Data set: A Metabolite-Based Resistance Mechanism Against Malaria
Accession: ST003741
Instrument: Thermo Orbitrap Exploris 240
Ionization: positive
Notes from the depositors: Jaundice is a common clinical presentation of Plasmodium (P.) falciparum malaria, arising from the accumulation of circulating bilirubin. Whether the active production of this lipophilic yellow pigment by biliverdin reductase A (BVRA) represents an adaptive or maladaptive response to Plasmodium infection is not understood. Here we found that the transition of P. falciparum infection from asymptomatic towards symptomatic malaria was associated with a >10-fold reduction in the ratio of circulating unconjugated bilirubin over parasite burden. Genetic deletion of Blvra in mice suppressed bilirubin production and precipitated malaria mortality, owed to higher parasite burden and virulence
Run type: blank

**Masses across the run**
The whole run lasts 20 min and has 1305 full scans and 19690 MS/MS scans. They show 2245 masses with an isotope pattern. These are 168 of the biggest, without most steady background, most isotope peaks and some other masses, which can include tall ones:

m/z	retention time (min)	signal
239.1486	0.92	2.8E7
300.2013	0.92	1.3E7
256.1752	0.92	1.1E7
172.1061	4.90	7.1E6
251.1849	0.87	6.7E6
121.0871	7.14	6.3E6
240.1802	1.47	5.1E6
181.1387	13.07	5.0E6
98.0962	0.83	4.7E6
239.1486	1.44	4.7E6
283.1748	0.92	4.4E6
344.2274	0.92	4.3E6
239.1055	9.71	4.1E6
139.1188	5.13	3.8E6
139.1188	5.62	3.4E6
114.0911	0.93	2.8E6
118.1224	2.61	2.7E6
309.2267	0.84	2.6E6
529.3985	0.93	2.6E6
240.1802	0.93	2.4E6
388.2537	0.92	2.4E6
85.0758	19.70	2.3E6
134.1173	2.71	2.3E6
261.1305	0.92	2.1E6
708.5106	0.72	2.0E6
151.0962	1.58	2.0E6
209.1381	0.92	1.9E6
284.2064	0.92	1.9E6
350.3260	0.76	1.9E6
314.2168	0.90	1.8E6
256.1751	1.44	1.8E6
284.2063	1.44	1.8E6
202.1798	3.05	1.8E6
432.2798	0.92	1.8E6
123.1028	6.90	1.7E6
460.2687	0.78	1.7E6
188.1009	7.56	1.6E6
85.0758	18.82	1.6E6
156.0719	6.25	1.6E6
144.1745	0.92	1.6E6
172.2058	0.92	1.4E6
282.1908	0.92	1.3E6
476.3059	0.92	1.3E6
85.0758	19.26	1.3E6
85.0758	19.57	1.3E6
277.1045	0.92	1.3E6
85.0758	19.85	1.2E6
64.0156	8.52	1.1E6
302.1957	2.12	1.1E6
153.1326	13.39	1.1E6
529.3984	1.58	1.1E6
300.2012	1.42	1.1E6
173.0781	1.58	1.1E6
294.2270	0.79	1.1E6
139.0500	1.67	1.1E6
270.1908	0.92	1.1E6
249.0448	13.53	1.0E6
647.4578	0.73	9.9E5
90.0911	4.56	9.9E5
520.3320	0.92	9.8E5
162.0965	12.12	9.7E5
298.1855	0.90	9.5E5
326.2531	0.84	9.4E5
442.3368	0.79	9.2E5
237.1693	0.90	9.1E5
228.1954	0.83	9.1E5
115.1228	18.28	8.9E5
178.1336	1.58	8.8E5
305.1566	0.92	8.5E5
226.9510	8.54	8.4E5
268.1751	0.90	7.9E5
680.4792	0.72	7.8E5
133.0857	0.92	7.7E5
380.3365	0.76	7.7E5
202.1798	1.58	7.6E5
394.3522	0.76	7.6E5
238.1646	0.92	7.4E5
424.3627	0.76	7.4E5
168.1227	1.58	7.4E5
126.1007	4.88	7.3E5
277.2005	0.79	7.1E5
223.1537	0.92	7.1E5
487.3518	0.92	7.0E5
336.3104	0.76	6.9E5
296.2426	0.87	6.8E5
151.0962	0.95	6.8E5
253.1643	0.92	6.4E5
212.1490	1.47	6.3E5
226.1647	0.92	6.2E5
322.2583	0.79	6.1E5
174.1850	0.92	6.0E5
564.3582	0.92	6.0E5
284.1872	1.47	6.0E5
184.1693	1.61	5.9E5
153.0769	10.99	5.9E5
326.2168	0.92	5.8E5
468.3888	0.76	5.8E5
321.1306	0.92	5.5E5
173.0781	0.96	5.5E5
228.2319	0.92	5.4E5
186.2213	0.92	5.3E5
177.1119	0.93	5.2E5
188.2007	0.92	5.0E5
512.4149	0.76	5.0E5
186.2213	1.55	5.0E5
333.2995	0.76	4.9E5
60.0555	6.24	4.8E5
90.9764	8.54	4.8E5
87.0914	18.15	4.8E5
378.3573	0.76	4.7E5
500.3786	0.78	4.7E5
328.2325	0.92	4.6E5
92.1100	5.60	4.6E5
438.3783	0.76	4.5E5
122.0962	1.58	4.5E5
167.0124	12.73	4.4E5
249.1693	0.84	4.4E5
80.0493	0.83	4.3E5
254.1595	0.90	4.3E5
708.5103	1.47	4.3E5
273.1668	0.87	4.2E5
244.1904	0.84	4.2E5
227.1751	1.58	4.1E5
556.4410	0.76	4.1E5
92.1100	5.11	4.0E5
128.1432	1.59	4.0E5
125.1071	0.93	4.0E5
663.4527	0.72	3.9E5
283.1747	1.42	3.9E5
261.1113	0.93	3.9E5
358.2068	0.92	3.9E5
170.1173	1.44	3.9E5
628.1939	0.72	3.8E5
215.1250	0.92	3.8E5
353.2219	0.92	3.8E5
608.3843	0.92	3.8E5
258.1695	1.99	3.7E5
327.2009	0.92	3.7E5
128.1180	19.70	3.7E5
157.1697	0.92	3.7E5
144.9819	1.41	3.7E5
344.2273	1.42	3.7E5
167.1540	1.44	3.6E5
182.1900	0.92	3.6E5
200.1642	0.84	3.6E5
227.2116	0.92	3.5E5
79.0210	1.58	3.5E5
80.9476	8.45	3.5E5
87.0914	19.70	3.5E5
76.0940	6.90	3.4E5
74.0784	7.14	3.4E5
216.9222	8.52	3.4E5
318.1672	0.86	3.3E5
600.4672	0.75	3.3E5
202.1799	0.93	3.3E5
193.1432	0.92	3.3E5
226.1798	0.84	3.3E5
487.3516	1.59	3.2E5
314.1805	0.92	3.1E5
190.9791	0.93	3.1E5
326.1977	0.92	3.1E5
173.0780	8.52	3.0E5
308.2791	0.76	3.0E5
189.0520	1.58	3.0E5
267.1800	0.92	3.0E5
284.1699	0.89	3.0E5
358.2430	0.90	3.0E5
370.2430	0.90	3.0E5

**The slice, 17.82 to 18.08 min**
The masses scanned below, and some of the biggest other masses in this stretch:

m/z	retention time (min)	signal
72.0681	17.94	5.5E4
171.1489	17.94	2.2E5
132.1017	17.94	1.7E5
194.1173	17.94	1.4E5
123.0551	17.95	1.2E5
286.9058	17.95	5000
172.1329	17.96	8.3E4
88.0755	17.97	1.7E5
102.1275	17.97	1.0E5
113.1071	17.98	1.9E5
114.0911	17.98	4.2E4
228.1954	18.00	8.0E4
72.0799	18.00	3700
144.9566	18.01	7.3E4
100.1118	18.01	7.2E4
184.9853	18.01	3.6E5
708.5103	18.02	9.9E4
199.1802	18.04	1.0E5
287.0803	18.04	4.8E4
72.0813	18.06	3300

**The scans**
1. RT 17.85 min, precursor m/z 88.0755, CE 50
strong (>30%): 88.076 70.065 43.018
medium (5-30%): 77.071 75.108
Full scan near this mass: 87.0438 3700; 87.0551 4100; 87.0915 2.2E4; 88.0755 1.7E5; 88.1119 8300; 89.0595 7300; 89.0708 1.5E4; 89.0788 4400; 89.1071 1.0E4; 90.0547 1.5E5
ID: Ion C4H10NO+, likely [M+H]+ of C4H9NO; structure open. (p = 0.80).
Possible structures for C4H9NO [M+H]+ (probability):
  2-(1-Aziridinyl)ethanol, OCCN1CC1: 25%
  3-aminobut-3-en-2-ol, C=C(N)C(C)O: 5%
  (1-methylaziridin-2-yl)methanol, CN1CC1CO: 5%
  something else: 65%
Peak assignments:
  43.018 C2H3O+
  70.065 C4H8N+
  88.076 C4H10NO+ (precursor)

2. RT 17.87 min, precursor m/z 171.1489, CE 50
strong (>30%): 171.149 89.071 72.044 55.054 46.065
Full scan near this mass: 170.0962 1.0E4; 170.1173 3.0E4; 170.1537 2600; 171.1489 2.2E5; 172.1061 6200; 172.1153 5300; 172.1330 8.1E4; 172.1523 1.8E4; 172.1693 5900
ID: Best structure, with high confidence: 3-Cyclohexyl-1,1-dimethylurea, CN(C)C(=O)NC1CCCCC1 (C9H18N2O, [M+H]+). (p = 0.92). Class: Organic carbonic acids and derivatives.
Possible structures for C9H18N2O [M+H]+ (probability):
  3-Cyclohexyl-1,1-dimethylurea, CN(C)C(=O)NC1CCCCC1: 92%
  something else: 8%
Peak assignments:
  46.065 C2H8N+
  55.054 C4H7+
  72.044 C3H6NO+
  89.071 C3H9N2O+
  171.149 C9H19N2O+ (precursor)

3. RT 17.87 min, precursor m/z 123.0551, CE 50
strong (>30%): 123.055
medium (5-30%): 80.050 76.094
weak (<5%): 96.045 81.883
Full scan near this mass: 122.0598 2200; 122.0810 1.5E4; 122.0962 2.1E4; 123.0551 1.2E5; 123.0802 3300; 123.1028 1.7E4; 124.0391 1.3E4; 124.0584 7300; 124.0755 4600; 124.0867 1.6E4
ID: Ion C6H7N2O+, likely [M+H]+ of C6H6N2O; structure open. (p = 0.97).
Peak assignments:
  80.050 C5H6N+
  96.045 C5H6NO+
  123.055 C6H7N2O+ (precursor)

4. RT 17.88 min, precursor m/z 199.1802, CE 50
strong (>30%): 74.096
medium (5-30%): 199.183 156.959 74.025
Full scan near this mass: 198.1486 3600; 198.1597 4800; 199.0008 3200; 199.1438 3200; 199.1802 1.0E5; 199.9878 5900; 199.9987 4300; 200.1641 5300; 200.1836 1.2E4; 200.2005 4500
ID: Ion formula C11H23N2O+; adduct and structure open. (p = 0.91).
Peak assignments:
  74.096 C4H12N+
  199.183 C11H23N2O+ (precursor)

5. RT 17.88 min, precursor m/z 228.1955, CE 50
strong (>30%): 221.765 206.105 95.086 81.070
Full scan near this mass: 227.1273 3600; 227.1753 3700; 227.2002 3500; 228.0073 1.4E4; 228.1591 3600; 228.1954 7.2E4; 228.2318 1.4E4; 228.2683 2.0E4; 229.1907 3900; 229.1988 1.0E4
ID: Ion formula C13H26NO2+; adduct and structure open. (p = 1.00).
Peak assignments:
  81.070 C6H9+
  95.086 C7H11+

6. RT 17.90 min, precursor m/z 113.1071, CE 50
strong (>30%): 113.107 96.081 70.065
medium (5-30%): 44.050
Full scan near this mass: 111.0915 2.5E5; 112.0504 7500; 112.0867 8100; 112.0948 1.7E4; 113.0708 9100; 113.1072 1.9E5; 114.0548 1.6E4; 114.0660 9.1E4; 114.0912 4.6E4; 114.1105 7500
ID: Ion formula C6H13N2+; adduct and structure open. (p = 1.00).
Possible structures for C6H12N2 [M+H]+ (probability):
  2,4,5-trimethyl-2,3-dihydro-1H-imidazole, CC1=C(C)NC(C)N1: 6%
  5,6-dimethyl-1,2,3,6-tetrahydropyrazine, CC1=NCCNC1C: 6%
  1,2,3,6,7,8-hexahydro-1,4-diazocine, C1=NCCNCCC1: 6%
  1-[(2R)-pyrrolidin-2-yl]ethanimine, CC(=N)C1CCCN1: 3%
  something else: 79%
Peak assignments:
  44.050 C2H6N+
  70.065 C4H8N+
  96.081 C6H10N+
  113.107 C6H13N2+ (precursor)

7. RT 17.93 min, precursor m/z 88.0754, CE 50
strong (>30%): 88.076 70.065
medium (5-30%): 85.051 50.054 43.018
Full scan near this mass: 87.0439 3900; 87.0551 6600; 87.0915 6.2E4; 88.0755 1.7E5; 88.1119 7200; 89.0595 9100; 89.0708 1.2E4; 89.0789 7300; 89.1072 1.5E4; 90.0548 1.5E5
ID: Ion formula C4H10NO+; adduct and structure open. (p = 0.96).
Possible structures for C4H9NO [M+H]+ (probability):
  3-aminobut-3-en-2-ol, C=C(N)C(C)O: 5%
  2-(1-Aziridinyl)ethanol, OCCN1CC1: 4%
  (1-methylaziridin-2-yl)methanol, CN1CC1CO: 3%
  something else: 88%
Peak assignments:
  43.018 C2H3O+
  70.065 C4H8N+
  88.076 C4H10NO+ (precursor)

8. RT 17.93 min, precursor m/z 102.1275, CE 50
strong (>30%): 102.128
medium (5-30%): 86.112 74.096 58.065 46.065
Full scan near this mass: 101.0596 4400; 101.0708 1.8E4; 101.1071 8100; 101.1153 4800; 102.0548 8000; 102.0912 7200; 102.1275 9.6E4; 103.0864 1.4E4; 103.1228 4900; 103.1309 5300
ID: Ion C6H16N+, likely [M+H]+ of C6H15N; structure open. (p = 0.80). Class: Organonitrogen compounds.
Possible structures for C6H15N [M+H]+ (probability):
  Triethylamine, CCN(CC)CC: 30%
  hexylamine, CCCCCCN: 19%
  1,3-Dimethylbutylamine, CC(C)CC(C)N: 4%
  something else: 47%
Peak assignments:
  46.065 C2H8N+
  58.065 C3H8N+
  74.096 C4H12N+
  102.128 C6H16N+ (precursor)

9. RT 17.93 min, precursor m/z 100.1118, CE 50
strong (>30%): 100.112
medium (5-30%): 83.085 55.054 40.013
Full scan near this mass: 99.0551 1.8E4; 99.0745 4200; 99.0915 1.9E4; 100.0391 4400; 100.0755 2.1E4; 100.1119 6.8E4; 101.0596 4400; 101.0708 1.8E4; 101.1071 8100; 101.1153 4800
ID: Ion formula C6H14N+; adduct and structure open. (p = 1.00).
Peak assignments:
  55.054 C4H7+
  83.085 C6H11+
  100.112 C6H14N+ (precursor)

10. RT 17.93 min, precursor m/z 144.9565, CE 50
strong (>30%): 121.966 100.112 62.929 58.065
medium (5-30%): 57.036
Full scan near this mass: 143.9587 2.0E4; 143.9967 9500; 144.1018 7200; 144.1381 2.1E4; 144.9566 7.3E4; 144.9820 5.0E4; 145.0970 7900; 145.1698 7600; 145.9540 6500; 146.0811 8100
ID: Reads as inorganic or metal-containing ion. (p = 0.80) The spectrum may be mixed.

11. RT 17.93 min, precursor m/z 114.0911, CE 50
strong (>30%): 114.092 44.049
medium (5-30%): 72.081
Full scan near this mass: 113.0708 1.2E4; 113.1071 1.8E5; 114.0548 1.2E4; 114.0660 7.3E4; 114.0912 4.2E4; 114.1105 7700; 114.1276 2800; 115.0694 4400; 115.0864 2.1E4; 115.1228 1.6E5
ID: Ion formula C6H12NO+; adduct and structure open. (p = 0.96).
Peak assignments:
  44.049 C2H6N+
  72.081 C4H10N+
  114.092 C6H12NO+ (precursor)

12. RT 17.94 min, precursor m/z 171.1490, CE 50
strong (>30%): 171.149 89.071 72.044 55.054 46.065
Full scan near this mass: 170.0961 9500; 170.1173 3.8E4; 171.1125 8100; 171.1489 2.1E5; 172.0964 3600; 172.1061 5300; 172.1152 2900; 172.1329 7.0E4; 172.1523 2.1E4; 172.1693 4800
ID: Best structure, with high confidence: 3-Cyclohexyl-1,1-dimethylurea, CN(C)C(=O)NC1CCCCC1 (C9H18N2O, [M+H]+). (p = 0.92).
Possible structures for C9H18N2O [M+H]+ (probability):
  3-Cyclohexyl-1,1-dimethylurea, CN(C)C(=O)NC1CCCCC1: 92%
  something else: 8%
Peak assignments:
  46.065 C2H8N+
  55.054 C4H7+
  72.044 C3H6NO+
  89.071 C3H9N2O+
  171.149 C9H19N2O+ (precursor)

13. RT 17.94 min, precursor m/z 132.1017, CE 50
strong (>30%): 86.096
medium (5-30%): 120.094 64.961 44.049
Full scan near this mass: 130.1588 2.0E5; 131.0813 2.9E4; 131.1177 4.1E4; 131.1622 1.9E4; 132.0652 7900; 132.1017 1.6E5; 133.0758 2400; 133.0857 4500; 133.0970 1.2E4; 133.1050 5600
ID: Ion C6H14NO2+, likely [M+H]+ of C6H13NO2; structure open. (p = 0.85). Class: Carboxylic acids and derivatives.
Possible structures for C6H13NO2 [M+H]+ (probability):
  Leucine, CC(C)CC(N)C(=O)O: 17%
  Norleucine, CCCCC(N)C(=O)O: 3%
  something else: 80%
Peak assignments:
  44.049 C2H6N+
  86.096 C5H12N+

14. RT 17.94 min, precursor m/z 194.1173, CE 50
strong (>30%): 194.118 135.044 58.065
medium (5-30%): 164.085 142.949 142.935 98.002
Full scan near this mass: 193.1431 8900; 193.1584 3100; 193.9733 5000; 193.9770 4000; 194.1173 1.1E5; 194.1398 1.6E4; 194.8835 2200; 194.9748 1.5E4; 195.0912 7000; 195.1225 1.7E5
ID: Neutral losses: C3H9N to 135.044.

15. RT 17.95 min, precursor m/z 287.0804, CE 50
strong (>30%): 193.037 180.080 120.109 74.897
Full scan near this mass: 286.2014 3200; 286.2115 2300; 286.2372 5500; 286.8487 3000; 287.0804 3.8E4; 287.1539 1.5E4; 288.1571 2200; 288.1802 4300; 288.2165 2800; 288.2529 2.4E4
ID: Tentative composition C9H21O6P2+. This scan alone may not settle the call. Some main peaks are unassigned, so the spectrum may be mixed.

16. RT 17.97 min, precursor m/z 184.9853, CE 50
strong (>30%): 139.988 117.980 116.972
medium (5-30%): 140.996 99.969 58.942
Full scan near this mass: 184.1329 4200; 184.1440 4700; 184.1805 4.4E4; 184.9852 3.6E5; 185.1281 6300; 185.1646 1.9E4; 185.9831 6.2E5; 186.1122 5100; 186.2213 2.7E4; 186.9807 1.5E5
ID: Reads as inorganic or metal-containing ion. (p = 0.80)

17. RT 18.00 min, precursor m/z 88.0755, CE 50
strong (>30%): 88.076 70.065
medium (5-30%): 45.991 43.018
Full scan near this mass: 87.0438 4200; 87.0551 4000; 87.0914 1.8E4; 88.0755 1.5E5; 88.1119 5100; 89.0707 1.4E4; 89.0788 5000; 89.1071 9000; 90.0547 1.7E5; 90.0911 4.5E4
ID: Ion C4H10NO+, likely [M+H]+ of C4H9NO; structure open. (p = 0.83).
Possible structures for C4H9NO [M+H]+ (probability):
  3-aminobut-3-en-2-ol, C=C(N)C(C)O: 5%
  2-(1-Aziridinyl)ethanol, OCCN1CC1: 5%
  (1-methylaziridin-2-yl)methanol, CN1CC1CO: 3%
  something else: 87%
Peak assignments:
  43.018 C2H3O+
  70.065 C4H8N+
  88.076 C4H10NO+ (precursor)

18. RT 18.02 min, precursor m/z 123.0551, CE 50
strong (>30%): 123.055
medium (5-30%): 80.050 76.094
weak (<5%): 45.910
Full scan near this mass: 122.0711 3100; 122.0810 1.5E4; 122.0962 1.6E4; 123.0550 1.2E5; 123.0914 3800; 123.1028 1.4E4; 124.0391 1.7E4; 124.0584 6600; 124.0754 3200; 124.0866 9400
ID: Ion C6H7N2O+, likely [M+H]+ of C6H6N2O; structure open. (p = 0.79).
Possible structures for C6H6N2O [M+H]+ (probability):
  Nicotinamide, NC(=O)c1cccnc1: 32%
  Isonicotinamide, NC(=O)c1ccncc1: 10%
  4H-pyrrolo[1,2-e][1,2,5]oxadiazine, C1=NOc2cccn2C1: 8%
  something else: 50%
Peak assignments:
  80.050 C5H6N+
  123.055 C6H7N2O+ (precursor)

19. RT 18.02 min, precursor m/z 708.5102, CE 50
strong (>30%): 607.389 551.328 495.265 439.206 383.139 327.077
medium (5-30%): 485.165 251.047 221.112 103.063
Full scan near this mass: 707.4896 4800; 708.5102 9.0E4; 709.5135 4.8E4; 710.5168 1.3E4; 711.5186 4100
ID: Candidate ion formulas, none certain: C44H71NO4P+ 0.41.

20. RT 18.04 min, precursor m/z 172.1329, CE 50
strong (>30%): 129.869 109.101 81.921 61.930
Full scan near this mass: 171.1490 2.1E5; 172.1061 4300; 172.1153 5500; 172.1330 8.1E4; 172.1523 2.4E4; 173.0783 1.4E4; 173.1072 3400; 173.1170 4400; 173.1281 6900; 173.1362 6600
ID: Ion formula C9H18NO2+; adduct and structure open. Some main peaks are unassigned, so the spectrum may be mixed.

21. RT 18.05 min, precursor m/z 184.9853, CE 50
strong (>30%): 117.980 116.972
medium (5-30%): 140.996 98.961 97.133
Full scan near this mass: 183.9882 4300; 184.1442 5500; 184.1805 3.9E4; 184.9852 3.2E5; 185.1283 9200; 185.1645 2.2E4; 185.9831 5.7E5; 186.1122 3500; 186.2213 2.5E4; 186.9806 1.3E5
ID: Reads as inorganic or metal-containing ion. (p = 0.65)

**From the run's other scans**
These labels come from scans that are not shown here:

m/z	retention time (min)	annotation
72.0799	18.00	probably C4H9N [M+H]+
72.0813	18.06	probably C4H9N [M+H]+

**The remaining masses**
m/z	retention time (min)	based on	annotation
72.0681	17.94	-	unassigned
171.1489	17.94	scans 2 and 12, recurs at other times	3-Cyclohexyl-1,1-dimethylurea, C9H18N2O [M+H]+ (perhaps background, or a peak's tail)
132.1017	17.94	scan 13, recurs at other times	probably C6H13NO2 [M+H]+ (perhaps background, or a peak's tail)
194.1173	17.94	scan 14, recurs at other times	unassigned (perhaps background, or a peak's tail)
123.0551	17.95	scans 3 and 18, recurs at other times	probably C6H6N2O [M+H]+ (perhaps background, or a peak's tail)
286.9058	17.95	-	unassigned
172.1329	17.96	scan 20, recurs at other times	probably C9H18NO2+ (the spectrum may be mixed) (perhaps background, or a peak's tail)
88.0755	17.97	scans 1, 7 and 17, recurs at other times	probably C4H9NO [M+H]+ (perhaps background, or a peak's tail)
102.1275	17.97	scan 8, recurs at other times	probably C6H15N [M+H]+ (perhaps background, or a peak's tail)
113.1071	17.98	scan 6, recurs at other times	C6H13N2+ (perhaps background, or a peak's tail)
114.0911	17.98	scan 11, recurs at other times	C6H12NO+ (perhaps background, or a peak's tail)
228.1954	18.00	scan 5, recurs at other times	C13H26NO2+ (perhaps background, or a peak's tail)
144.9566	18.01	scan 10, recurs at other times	probably an inorganic or metal-containing ion (perhaps background, or a peak's tail)
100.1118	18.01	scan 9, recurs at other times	C6H14N+ (perhaps background, or a peak's tail)
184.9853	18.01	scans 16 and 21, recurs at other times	probably an inorganic or metal-containing ion (perhaps background, or a peak's tail)
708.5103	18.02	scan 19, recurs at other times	unassigned (perhaps background, or a peak's tail)
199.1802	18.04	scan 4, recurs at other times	C11H23N2O+ (perhaps background, or a peak's tail)
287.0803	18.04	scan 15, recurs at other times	tentatively C9H21O6P2+ (the spectrum may be mixed) (perhaps background, or a peak's tail)